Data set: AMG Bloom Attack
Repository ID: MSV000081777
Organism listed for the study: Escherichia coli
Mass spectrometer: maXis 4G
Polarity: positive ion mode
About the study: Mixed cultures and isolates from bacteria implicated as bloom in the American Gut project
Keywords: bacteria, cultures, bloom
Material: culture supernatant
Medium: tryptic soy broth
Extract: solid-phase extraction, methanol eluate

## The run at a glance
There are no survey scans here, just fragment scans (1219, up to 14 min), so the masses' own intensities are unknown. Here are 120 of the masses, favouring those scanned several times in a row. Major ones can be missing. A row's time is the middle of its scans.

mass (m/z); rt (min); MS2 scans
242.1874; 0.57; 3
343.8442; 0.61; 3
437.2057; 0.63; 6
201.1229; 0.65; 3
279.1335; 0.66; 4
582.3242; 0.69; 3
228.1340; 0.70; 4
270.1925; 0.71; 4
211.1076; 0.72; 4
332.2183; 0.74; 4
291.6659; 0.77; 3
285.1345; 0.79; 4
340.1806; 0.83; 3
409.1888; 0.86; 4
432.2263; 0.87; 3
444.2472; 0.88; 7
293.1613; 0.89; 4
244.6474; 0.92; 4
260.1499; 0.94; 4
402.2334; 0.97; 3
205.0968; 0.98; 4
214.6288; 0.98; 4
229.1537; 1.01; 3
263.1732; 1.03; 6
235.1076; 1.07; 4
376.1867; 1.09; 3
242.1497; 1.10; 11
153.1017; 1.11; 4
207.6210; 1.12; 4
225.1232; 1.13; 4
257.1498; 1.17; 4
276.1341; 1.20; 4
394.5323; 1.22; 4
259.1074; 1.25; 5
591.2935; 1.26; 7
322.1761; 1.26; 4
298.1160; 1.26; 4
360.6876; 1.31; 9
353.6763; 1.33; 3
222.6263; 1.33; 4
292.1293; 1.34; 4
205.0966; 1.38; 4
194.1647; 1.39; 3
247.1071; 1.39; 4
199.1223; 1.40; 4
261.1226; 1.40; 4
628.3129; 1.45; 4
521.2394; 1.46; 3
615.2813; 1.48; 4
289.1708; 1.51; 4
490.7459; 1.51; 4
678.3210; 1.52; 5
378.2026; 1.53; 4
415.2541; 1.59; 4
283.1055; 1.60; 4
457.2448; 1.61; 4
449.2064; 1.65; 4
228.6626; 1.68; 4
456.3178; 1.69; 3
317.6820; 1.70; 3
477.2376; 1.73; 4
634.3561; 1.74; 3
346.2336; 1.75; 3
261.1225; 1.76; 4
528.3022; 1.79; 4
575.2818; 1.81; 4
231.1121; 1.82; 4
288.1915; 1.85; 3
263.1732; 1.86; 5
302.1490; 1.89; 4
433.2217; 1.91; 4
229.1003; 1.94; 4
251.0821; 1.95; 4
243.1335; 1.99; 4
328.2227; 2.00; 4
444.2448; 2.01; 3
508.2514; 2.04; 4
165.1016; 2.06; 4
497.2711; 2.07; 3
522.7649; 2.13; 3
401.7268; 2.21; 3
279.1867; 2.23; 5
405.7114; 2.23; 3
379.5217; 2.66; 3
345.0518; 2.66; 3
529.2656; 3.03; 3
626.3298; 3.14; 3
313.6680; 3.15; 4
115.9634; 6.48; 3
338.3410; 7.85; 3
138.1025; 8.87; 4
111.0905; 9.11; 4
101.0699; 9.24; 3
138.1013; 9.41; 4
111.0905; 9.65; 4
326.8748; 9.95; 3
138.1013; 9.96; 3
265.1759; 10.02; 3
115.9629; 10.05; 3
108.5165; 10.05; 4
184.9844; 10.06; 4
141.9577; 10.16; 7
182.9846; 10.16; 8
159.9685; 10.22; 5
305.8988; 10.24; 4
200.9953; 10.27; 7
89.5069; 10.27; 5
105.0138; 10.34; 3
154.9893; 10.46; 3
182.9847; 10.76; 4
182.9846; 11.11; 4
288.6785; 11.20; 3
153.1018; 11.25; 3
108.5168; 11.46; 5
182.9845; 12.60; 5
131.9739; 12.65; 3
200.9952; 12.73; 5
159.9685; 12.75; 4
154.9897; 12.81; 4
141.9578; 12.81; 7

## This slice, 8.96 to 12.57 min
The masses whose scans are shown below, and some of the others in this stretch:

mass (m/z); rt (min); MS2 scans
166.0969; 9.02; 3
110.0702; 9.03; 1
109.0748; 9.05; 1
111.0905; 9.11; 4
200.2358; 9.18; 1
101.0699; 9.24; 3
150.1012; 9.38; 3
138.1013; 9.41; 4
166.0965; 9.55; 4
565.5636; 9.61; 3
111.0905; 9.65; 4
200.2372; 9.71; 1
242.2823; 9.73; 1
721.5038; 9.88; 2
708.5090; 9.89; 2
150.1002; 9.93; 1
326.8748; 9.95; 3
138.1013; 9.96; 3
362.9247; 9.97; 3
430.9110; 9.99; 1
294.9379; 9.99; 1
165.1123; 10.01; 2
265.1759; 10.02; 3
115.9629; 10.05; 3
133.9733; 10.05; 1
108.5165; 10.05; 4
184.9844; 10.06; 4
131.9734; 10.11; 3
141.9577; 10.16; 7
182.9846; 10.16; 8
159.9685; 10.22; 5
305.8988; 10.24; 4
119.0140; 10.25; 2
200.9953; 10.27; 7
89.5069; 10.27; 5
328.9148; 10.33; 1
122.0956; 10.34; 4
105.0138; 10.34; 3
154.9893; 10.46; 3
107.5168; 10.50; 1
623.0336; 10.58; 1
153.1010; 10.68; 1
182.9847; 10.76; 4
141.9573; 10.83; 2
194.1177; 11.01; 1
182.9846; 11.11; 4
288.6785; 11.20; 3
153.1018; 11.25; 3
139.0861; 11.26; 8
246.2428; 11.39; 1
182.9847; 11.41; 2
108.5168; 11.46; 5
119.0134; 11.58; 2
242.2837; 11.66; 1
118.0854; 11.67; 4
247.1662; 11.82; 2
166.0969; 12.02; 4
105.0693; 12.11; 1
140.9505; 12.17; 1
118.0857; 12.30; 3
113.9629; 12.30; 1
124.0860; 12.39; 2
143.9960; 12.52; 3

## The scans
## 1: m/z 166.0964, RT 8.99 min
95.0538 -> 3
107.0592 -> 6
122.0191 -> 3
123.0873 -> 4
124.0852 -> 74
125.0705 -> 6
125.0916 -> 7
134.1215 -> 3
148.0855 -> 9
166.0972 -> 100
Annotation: Likely formula C8H11N3O ([M+H]+, ion C8H12N3O+). Likely class: Organonitrogen compounds.
Possible structures for C8H11N3O [M+H]+ (probability):
N-(4,6-dimethylpyrimidin-2-yl)acetamide, CC(=O)Nc1nc(C)cc(C)n1, p=0.05
N-(2,5-dimethylpyrimidin-4-yl)acetamide, CC(=O)Nc1nc(C)ncc1C (in silico), p=0.05
other, p=0.90
Peaks:
107.0592 C6H7N2+ (C2H5NO lost)
124.0852 C6H10N3+ (C2H2O lost)
125.0705 C6H9N2O+ (C2H3N lost)
148.0855 C8H10N3+ (H2O lost)
166.0972 precursor

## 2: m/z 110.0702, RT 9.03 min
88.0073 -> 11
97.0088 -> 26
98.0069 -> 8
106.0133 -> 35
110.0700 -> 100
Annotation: Ion formula C5H8N3+; adduct and structure open. This scan alone may not settle the call.

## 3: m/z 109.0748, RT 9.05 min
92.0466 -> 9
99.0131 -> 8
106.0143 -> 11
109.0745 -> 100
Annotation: Best ion formula, uncertain: C6H9N2+. This scan alone may not settle the call.

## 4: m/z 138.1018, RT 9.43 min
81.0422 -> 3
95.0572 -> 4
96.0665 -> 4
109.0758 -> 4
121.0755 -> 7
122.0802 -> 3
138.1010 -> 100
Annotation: Likely formula C7H11N3 ([M+H]+, ion C7H12N3+).
Possible structures for C7H11N3 [M+H]+ (probability):
5-[(2R,3S)-2-methylazetidin-3-yl]-1H-imidazole, CC1NCC1c1cnc[nH]1, p=0.46
[2-(1H-imidazol-5-yl)cyclopropyl]methanamine, NCC1CC1c1cnc[nH]1, p=0.04
3,5,6,7,8,8a-hexahydropyrido[4,3-d]pyrimidine, C1=NC2CCNCC2=CN1, p=0.03
other, p=0.47
Peaks:
109.0758 C6H9N2+ (CH3N lost)
121.0755 C7H9N2+ (NH3 lost)
138.1010 precursor

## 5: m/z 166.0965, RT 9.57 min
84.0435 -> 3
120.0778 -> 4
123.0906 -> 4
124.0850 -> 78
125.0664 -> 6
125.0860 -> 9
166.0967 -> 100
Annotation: Likely formula C8H11N3O ([M+H]+, ion C8H12N3O+).
Possible structures for C8H11N3O [M+H]+ (probability):
N-(2,5-dimethylpyrimidin-4-yl)acetamide, CC(=O)Nc1nc(C)ncc1C (in silico), p=0.08
N-(2,6-dimethylpyrimidin-4-yl)acetamide, CC(=O)Nc1cc(C)nc(C)n1 (in silico), p=0.06
N-(4,6-dimethylpyrimidin-2-yl)acetamide, CC(=O)Nc1nc(C)cc(C)n1, p=0.06
other, p=0.80
Peaks:
84.0435 C4H6NO+ (C4H6N2 lost)
123.0906 C7H11N2+ (HNCO lost)
124.0850 C6H10N3+ (C2H2O lost)
166.0967 precursor

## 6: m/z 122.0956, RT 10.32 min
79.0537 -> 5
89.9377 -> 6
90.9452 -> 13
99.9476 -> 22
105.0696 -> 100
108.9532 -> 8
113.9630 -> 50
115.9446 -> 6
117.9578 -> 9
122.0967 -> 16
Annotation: Ion formula C8H12N+; adduct and structure open. Likely class: Benzene and substituted derivatives.
Peaks:
79.0537 C6H7+ (C2H5N lost)
105.0696 C8H9+ (NH3 lost)
122.0967 precursor

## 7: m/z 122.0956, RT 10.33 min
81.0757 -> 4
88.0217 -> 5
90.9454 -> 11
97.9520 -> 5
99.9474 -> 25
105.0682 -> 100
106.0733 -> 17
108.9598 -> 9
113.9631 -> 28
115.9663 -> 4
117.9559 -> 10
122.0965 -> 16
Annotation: Ion formula C8H12N+; adduct and structure open.
Peaks:
105.0682 C8H9+ (NH3 lost)
122.0965 precursor

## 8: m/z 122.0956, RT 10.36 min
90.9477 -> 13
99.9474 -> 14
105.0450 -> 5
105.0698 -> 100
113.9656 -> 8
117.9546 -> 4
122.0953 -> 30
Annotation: Ion formula C8H12N+; adduct and structure open.
Peaks:
105.0698 C8H9+ (NH3 lost)
122.0953 precursor

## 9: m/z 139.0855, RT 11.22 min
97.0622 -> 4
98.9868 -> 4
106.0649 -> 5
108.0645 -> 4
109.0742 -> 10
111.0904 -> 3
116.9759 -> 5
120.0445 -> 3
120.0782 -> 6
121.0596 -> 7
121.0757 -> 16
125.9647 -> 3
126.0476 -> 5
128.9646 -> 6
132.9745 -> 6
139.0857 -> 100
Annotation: Ion formula C7H11N2O+; adduct and structure open. This scan alone may not settle the call.

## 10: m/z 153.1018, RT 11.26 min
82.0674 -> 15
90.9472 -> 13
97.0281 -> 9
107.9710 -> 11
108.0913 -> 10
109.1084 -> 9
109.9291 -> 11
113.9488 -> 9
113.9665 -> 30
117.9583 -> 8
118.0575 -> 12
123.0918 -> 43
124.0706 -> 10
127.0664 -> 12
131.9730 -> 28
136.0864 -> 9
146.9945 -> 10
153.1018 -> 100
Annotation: Best ion formula, uncertain: C8H13N2O+. This scan alone may not settle the call.

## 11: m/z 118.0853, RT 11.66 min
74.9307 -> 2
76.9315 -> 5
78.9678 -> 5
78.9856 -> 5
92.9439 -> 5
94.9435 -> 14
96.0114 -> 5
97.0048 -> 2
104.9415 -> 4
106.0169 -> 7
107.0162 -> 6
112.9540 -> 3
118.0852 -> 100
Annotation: Best ion formula, uncertain: C5H12NO2+. This scan alone may not settle the call.

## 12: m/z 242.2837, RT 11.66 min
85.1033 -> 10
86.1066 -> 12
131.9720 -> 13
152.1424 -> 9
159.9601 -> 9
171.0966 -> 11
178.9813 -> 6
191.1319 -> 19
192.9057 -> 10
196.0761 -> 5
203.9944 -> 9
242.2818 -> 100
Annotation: Best ion formula, uncertain: C16H36N+.

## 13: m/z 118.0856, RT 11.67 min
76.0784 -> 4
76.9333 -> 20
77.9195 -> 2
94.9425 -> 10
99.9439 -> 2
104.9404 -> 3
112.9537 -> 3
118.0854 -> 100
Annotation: Ion formula C5H12NO2+; adduct and structure open. This scan alone may not settle the call.

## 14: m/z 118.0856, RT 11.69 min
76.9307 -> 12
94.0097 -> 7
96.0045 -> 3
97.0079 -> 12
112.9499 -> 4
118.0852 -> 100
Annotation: Best ion formula, uncertain: C5H12NO2+.

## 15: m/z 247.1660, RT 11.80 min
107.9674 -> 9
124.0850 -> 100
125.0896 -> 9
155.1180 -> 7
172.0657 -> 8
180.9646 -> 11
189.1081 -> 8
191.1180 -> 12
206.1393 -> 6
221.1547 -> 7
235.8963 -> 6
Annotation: Ion formula C12H19N6+; adduct and structure open. This scan alone may not settle the call.
Peaks:
124.0850 C6H10N3+ (C6H9N3 lost)
206.1393 C10H16N5+ (C2H3N lost)

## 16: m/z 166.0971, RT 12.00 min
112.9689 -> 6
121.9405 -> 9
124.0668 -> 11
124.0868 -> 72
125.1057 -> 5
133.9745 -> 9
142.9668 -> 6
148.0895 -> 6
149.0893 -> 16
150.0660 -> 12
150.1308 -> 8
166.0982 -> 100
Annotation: Best ion formula, uncertain: C8H12N3O+.
Peaks:
124.0868 C6H10N3+ (C2H2O lost)
150.0660 C7H8N3O+ (CH4 lost)
166.0982 precursor

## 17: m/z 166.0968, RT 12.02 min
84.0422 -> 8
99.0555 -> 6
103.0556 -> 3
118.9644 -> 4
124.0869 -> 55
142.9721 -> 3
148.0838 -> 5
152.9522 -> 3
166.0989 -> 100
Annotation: Likely formula C8H11N3O ([M+H]+, ion C8H12N3O+).
Possible structures for C8H11N3O [M+H]+ (probability):
CC(=O)Nc1ccc(C)c(N)n1 (in silico), p=0.08
CC(=O)Nc1cc(C)cc(N)n1 (in silico), p=0.04
CC(=O)Nc1nc(N)ccc1C (in silico), p=0.03
other, p=0.85
Peaks:
99.0555 C4H7N2O+ (C4H5N lost)
124.0869 C6H10N3+ (C2H2O lost)
166.0989 precursor

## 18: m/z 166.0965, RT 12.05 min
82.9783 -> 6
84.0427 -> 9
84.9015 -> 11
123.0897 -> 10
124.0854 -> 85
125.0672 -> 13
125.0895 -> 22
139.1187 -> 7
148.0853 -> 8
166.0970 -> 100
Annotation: Likely formula C8H11N3O ([M+H]+, ion C8H12N3O+). This scan alone may not settle the call.
Possible structures for C8H11N3O [M+H]+ (probability):
N-(2,5-dimethylpyrimidin-4-yl)acetamide, CC(=O)Nc1nc(C)ncc1C (in silico), p=0.07
CC(=O)Nc1cnc(C)nc1C (in silico), p=0.03
CC(=O)Nc1nc(C)cnc1C (in silico), p=0.03
other, p=0.87
Peaks:
84.0427 C4H6NO+ (C4H6N2 lost)
124.0854 C6H10N3+ (C2H2O lost)
148.0853 C8H10N3+ (H2O lost)
166.0970 precursor

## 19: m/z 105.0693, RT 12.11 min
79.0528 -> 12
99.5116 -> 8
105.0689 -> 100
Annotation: Ion formula C8H9+; adduct and structure open. This scan alone may not settle the call.
Peaks:
79.0528 C6H7+ (C2H2 lost)
105.0689 precursor

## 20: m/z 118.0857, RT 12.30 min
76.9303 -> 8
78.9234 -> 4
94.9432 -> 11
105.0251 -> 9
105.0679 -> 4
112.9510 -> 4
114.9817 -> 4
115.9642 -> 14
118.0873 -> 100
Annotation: Best ion formula, uncertain: C5H12NO2+. This scan alone may not settle the call.

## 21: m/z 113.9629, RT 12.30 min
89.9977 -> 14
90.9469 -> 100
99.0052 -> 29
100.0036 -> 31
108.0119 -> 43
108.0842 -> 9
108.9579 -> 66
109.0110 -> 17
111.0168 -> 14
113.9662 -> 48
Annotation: Likely inorganic or metal-containing ion.

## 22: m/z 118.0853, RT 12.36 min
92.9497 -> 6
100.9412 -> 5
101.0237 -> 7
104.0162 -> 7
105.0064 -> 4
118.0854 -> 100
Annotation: Ion formula C5H12NO2+; adduct and structure open. This scan alone may not settle the call.

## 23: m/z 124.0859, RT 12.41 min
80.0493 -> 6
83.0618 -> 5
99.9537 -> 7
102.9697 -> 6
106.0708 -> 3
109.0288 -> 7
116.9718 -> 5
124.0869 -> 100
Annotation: Best ion formula, uncertain: C6H10N3+. This scan alone may not settle the call.

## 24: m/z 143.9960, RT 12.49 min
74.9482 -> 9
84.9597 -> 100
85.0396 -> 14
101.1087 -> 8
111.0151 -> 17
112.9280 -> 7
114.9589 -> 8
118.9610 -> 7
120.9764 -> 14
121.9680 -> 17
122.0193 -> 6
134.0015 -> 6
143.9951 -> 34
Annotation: Likely inorganic or metal-containing ion. This scan alone may not settle the call.

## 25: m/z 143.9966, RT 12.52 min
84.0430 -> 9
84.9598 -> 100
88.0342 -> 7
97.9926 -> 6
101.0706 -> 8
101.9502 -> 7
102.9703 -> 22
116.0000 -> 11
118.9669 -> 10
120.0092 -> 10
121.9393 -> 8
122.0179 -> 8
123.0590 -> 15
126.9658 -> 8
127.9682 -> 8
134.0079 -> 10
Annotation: Likely inorganic or metal-containing ion. This scan alone may not settle the call.

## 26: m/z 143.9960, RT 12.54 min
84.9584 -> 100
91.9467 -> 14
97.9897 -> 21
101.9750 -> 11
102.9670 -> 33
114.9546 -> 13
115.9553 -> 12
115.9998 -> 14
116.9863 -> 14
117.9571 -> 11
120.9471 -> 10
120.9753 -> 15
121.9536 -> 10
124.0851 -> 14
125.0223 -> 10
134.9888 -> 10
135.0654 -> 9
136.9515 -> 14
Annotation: Likely inorganic or metal-containing ion. This scan alone may not settle the call.

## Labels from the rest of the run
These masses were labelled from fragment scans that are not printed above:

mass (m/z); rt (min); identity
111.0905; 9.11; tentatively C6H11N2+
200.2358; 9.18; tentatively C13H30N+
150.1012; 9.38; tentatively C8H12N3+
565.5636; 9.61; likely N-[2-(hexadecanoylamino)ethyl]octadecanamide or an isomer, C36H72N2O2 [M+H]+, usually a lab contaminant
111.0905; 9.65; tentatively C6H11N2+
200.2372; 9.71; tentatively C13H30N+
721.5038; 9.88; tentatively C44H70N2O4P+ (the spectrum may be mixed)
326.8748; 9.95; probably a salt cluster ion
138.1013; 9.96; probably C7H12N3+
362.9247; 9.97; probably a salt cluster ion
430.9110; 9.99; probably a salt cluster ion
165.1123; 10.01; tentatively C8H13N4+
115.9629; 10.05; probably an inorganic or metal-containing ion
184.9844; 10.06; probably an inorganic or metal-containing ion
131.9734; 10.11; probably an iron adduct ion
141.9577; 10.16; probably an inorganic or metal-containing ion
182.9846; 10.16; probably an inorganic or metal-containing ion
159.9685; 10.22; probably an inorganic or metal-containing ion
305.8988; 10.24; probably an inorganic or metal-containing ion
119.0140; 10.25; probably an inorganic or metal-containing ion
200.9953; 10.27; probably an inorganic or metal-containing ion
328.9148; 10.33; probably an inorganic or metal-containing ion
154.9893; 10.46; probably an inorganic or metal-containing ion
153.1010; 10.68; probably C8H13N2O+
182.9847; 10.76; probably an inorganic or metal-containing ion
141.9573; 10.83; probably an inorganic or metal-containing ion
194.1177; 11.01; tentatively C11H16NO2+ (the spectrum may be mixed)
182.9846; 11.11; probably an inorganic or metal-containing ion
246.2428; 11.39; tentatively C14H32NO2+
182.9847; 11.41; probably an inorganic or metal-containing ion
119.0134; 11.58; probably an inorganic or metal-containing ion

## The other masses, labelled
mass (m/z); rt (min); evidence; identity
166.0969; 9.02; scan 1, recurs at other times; probably C8H11N3O [M+H]+ (perhaps background, or a peak's tail)
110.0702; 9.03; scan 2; probably C5H8N3+
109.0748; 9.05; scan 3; tentatively C6H9N2+
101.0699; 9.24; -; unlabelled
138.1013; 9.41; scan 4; probably C7H11N3 [M+H]+
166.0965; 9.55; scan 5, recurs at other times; probably C8H11N3O [M+H]+ (perhaps background, or a peak's tail)
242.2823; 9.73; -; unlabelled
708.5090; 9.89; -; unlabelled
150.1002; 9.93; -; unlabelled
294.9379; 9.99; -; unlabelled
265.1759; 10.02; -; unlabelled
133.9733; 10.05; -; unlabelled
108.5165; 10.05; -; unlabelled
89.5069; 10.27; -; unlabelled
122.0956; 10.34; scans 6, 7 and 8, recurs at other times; C8H12N+ (perhaps background, or a peak's tail)
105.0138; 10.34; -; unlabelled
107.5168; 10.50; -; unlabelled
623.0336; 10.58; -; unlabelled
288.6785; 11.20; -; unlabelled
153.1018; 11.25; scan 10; tentatively C8H13N2O+
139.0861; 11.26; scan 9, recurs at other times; probably C7H11N2O+ (perhaps background, or a peak's tail)
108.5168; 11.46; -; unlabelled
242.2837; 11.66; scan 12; tentatively C16H36N+
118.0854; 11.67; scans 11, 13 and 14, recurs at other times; tentatively C5H12NO2+ (perhaps background, or a peak's tail)
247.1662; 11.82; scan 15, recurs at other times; probably C12H19N6+ (perhaps background, or a peak's tail)
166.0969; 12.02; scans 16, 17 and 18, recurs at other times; probably C8H11N3O [M+H]+ (perhaps background, or a peak's tail)
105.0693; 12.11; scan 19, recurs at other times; probably C8H9+ (perhaps background, or a peak's tail)
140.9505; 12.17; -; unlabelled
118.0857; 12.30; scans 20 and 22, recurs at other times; tentatively C5H12NO2+ (perhaps background, or a peak's tail)
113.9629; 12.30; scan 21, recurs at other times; probably an inorganic or metal-containing ion (perhaps background, or a peak's tail)
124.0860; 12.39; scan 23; tentatively C6H10N3+
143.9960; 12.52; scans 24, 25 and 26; probably an inorganic or metal-containing ion